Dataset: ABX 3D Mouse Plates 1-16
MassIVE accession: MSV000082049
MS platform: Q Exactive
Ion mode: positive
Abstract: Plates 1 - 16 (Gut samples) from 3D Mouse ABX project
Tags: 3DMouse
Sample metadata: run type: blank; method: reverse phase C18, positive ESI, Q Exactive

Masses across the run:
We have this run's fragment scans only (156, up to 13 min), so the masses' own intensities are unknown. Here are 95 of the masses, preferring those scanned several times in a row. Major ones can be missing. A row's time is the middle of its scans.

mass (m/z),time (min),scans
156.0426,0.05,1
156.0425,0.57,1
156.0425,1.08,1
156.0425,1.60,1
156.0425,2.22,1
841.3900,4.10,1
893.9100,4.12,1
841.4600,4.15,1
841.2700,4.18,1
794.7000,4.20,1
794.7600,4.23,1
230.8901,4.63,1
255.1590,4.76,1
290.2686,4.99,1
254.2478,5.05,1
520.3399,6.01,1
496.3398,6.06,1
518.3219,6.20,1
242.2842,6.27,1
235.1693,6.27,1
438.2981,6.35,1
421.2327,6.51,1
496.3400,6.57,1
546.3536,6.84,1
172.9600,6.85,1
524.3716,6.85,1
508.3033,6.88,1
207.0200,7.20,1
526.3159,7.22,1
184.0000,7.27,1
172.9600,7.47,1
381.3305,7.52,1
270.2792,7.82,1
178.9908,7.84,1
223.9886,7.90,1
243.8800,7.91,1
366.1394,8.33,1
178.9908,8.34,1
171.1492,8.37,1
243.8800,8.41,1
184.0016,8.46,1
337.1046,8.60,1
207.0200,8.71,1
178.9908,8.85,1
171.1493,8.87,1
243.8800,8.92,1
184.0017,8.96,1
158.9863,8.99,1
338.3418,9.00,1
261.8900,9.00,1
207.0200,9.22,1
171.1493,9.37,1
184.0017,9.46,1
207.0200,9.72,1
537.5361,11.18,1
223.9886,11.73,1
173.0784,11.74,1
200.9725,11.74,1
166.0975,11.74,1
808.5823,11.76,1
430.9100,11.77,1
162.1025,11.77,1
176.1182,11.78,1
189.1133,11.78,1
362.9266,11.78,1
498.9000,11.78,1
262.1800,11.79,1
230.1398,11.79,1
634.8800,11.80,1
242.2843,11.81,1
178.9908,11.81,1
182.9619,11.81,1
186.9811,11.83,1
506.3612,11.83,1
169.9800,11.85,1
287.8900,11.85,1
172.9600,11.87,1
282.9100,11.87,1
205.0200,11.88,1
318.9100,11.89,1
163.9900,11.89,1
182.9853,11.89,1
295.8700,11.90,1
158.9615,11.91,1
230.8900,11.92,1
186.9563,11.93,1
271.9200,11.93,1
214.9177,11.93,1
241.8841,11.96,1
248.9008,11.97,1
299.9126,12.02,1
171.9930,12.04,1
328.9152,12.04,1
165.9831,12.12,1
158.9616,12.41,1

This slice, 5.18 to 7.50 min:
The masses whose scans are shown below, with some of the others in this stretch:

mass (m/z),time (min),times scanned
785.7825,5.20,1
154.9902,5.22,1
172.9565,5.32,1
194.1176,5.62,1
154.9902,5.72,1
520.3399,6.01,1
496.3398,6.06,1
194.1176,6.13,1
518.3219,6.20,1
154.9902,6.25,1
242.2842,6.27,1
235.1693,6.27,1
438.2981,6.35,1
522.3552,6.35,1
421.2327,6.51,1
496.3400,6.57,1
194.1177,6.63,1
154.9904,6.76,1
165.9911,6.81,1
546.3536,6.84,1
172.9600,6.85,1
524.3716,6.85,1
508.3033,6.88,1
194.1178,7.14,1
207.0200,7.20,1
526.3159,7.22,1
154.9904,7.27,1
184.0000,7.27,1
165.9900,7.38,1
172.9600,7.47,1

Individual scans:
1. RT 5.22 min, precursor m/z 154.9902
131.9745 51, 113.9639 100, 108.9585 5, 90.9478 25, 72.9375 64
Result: Reads as inorganic or metal-containing ion.

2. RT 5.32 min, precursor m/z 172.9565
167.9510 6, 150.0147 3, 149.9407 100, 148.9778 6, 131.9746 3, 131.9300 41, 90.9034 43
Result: Reads as inorganic or metal-containing ion.

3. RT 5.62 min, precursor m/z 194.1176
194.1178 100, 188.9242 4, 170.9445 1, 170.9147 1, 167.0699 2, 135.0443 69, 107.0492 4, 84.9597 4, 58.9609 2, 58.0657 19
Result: Tentatively (4-carboxyphenyl)methyl-trimethylazanium, C[N+](C)(C)Cc1ccc(C(=O)O)cc1 (C11H16NO2, [M]+).
Candidates for C11H16NO2 [M]+, with the chance of each:
0.57 (4-carboxyphenyl)methyl-trimethylazanium, C[N+](C)(C)Cc1ccc(C(=O)O)cc1
0.06 (3-carboxyphenyl)methyl-trimethylazanium, C[N+](C)(C)Cc1cccc(C(=O)O)c1
0.37 other
Peaks:
m/z 58.0657 C3H8N+
m/z 107.0492 C7H7O+ (C4H9NO lost)
m/z 135.0443 C8H7O2+ (C3H9N lost)
m/z 194.1178 C11H16NO2+ precursor

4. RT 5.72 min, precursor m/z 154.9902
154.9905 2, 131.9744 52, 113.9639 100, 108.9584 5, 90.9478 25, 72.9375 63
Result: Reads as inorganic or metal-containing ion.

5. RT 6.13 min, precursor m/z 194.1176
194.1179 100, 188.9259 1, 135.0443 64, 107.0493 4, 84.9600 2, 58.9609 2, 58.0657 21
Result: Tentatively (4-carboxyphenyl)methyl-trimethylazanium, C[N+](C)(C)Cc1ccc(C(=O)O)cc1 (C11H16NO2, [M]+).
Candidates for C11H16NO2 [M]+, with the chance of each:
0.58 (4-carboxyphenyl)methyl-trimethylazanium, C[N+](C)(C)Cc1ccc(C(=O)O)cc1
0.06 (3-carboxyphenyl)methyl-trimethylazanium, C[N+](C)(C)Cc1cccc(C(=O)O)c1
0.36 other
Peaks:
m/z 58.0657 C3H8N+
m/z 107.0493 C7H7O+ (C4H9NO lost)
m/z 135.0443 C8H7O2+ (C3H9N lost)
m/z 194.1179 C11H16NO2+ precursor

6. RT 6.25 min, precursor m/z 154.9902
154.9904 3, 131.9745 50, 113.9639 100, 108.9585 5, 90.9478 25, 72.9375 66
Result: Reads as inorganic or metal-containing ion.

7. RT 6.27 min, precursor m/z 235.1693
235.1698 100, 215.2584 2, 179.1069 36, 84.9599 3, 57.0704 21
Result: Likely formula C15H22O2 ([M+H]+, ion C15H23O2+).
Candidates for C15H22O2 [M+H]+, with the chance of each:
0.32 3,5-Ditert-butyl-4-hydroxybenzaldehyde, CC(C)(C)c1cc(C=O)cc(C(C)(C)C)c1O
0.06 butan-2-yl 4-tert-butylbenzoate, CCC(C)OC(=O)c1ccc(C(C)(C)C)cc1
0.05 3,5-Di-tert-butylsalicylaldehyde, CC(C)(C)c1cc(C=O)c(O)c(C(C)(C)C)c1
0.57 other
Peaks:
m/z 57.0704 C4H9+
m/z 179.1069 C11H15O2+ (C4H8 lost)
m/z 235.1698 C15H23O2+ precursor

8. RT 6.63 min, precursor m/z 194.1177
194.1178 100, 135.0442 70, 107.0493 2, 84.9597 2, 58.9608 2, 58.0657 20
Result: Tentatively (4-carboxyphenyl)methyl-trimethylazanium, C[N+](C)(C)Cc1ccc(C(=O)O)cc1 (C11H16NO2, [M]+).
Candidates for C11H16NO2 [M]+, with the chance of each:
0.58 (4-carboxyphenyl)methyl-trimethylazanium, C[N+](C)(C)Cc1ccc(C(=O)O)cc1
0.06 (3-carboxyphenyl)methyl-trimethylazanium, C[N+](C)(C)Cc1cccc(C(=O)O)c1
0.36 other
Peaks:
m/z 58.0657 C3H8N+
m/z 135.0442 C8H7O2+ (C3H9N lost)
m/z 194.1178 C11H16NO2+ precursor

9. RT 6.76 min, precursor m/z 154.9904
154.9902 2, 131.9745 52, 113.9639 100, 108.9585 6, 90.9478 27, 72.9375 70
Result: Reads as inorganic or metal-containing ion.

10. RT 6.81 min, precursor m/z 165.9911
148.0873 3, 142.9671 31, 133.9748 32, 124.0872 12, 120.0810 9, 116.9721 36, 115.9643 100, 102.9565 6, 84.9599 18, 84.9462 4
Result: Reads as inorganic or metal-containing ion.

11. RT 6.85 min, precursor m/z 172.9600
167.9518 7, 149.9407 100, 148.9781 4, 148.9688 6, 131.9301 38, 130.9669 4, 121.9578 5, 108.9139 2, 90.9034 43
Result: Reads as inorganic or metal-containing ion.

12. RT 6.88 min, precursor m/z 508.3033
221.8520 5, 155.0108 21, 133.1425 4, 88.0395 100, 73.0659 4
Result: Tentative composition C24H47NO8P+.
Peaks:
m/z 73.0659 C4H9O+
m/z 88.0395 C3H6NO2+
m/z 155.0108 C3H8O5P+

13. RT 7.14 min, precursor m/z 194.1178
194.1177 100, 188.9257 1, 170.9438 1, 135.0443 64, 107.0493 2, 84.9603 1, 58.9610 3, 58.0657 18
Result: Tentatively (4-carboxyphenyl)methyl-trimethylazanium, C[N+](C)(C)Cc1ccc(C(=O)O)cc1 (C11H16NO2, [M]+).
Candidates for C11H16NO2 [M]+, with the chance of each:
0.58 (4-carboxyphenyl)methyl-trimethylazanium, C[N+](C)(C)Cc1ccc(C(=O)O)cc1
0.06 (3-carboxyphenyl)methyl-trimethylazanium, C[N+](C)(C)Cc1cccc(C(=O)O)c1
0.36 other
Peaks:
m/z 58.0657 C3H8N+
m/z 135.0443 C8H7O2+ (C3H9N lost)
m/z 194.1177 C11H16NO2+ precursor

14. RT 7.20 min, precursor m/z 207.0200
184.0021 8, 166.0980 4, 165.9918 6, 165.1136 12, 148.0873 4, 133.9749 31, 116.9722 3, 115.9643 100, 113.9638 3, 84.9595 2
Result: Reads as inorganic or metal-containing ion. A better scan would help confirm this.

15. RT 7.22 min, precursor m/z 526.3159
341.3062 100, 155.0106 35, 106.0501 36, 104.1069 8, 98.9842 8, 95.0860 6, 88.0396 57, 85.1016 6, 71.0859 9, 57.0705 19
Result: A weak lead: LPS 18:0, C24H48NO9P, [M+H]+.
Peaks:
m/z 57.0705 C4H9+
m/z 71.0859 C5H11+
m/z 85.1016 C6H13+
m/z 88.0396 C3H6NO2+
m/z 95.0860 C7H11+
m/z 98.9842 H4O4P+
m/z 104.1069 C5H14NO+
m/z 106.0501 C3H8NO3+
m/z 155.0106 C3H8O5P+
m/z 341.3062 C21H41O3+

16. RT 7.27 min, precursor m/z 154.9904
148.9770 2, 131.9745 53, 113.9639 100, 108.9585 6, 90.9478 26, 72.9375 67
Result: Reads as inorganic or metal-containing ion.

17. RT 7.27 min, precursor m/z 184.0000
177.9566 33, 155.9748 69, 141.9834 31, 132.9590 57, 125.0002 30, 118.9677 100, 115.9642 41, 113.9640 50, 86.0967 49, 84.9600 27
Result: Reads as inorganic or metal-containing ion.

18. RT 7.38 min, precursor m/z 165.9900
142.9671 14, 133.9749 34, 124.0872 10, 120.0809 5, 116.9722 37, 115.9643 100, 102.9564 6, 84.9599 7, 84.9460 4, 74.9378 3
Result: Reads as inorganic or metal-containing ion.

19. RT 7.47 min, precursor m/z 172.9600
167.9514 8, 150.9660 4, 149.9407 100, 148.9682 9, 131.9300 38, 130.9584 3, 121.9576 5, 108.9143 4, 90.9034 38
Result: Reads as inorganic or metal-containing ion.

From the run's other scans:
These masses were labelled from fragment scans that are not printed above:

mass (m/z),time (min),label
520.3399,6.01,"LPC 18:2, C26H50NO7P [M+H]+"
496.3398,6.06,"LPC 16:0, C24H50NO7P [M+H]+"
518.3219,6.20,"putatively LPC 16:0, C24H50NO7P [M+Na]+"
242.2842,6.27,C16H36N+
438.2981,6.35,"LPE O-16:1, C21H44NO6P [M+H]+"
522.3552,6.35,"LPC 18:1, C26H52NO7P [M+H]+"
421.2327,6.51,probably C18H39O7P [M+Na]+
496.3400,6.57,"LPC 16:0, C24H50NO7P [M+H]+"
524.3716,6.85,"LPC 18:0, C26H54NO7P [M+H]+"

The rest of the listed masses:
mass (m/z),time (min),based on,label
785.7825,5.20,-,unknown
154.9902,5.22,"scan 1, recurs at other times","probably an inorganic or metal-containing ion (perhaps background, or a peak's tail)"
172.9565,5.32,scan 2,probably an inorganic or metal-containing ion
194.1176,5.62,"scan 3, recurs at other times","tentatively (4-carboxyphenyl)methyl-trimethylazanium, C11H16NO2 [M]+, usually a lab contaminant (perhaps background, or a peak's tail)"
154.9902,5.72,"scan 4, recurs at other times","probably an inorganic or metal-containing ion (perhaps background, or a peak's tail)"
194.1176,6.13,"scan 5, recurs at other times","tentatively (4-carboxyphenyl)methyl-trimethylazanium, C11H16NO2 [M]+, usually a lab contaminant (perhaps background, or a peak's tail)"
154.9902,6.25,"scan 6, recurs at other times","probably an inorganic or metal-containing ion (perhaps background, or a peak's tail)"
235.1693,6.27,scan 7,probably C15H22O2 [M+H]+
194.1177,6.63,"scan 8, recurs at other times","tentatively (4-carboxyphenyl)methyl-trimethylazanium, C11H16NO2 [M]+, usually a lab contaminant (perhaps background, or a peak's tail)"
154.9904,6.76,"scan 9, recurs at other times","probably an inorganic or metal-containing ion (perhaps background, or a peak's tail)"
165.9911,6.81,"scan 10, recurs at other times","probably an inorganic or metal-containing ion (perhaps background, or a peak's tail)"
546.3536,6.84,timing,probably [M+Na]+ of the molecule that gives 524.3716 (LPC 18:0)
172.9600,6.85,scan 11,probably an inorganic or metal-containing ion
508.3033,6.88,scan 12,tentatively C24H47NO8P+
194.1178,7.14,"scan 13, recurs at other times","tentatively (4-carboxyphenyl)methyl-trimethylazanium, C11H16NO2 [M]+, usually a lab contaminant (perhaps background, or a peak's tail)"
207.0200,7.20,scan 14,probably an inorganic or metal-containing ion
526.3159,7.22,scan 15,"tentatively LPS 18:0, C24H48NO9P [M+H]+"
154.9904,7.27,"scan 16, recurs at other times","probably an inorganic or metal-containing ion (perhaps background, or a peak's tail)"
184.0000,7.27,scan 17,probably an inorganic or metal-containing ion
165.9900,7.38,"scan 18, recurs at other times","probably an inorganic or metal-containing ion (perhaps background, or a peak's tail)"
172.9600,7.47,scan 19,probably an inorganic or metal-containing ion

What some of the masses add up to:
- At 6.85 min, 2 masses probably come from one molecule, LPC 18:0 (C26H54NO7P): 524.3716 [M+H]+ and 546.3536 [M+Na]+.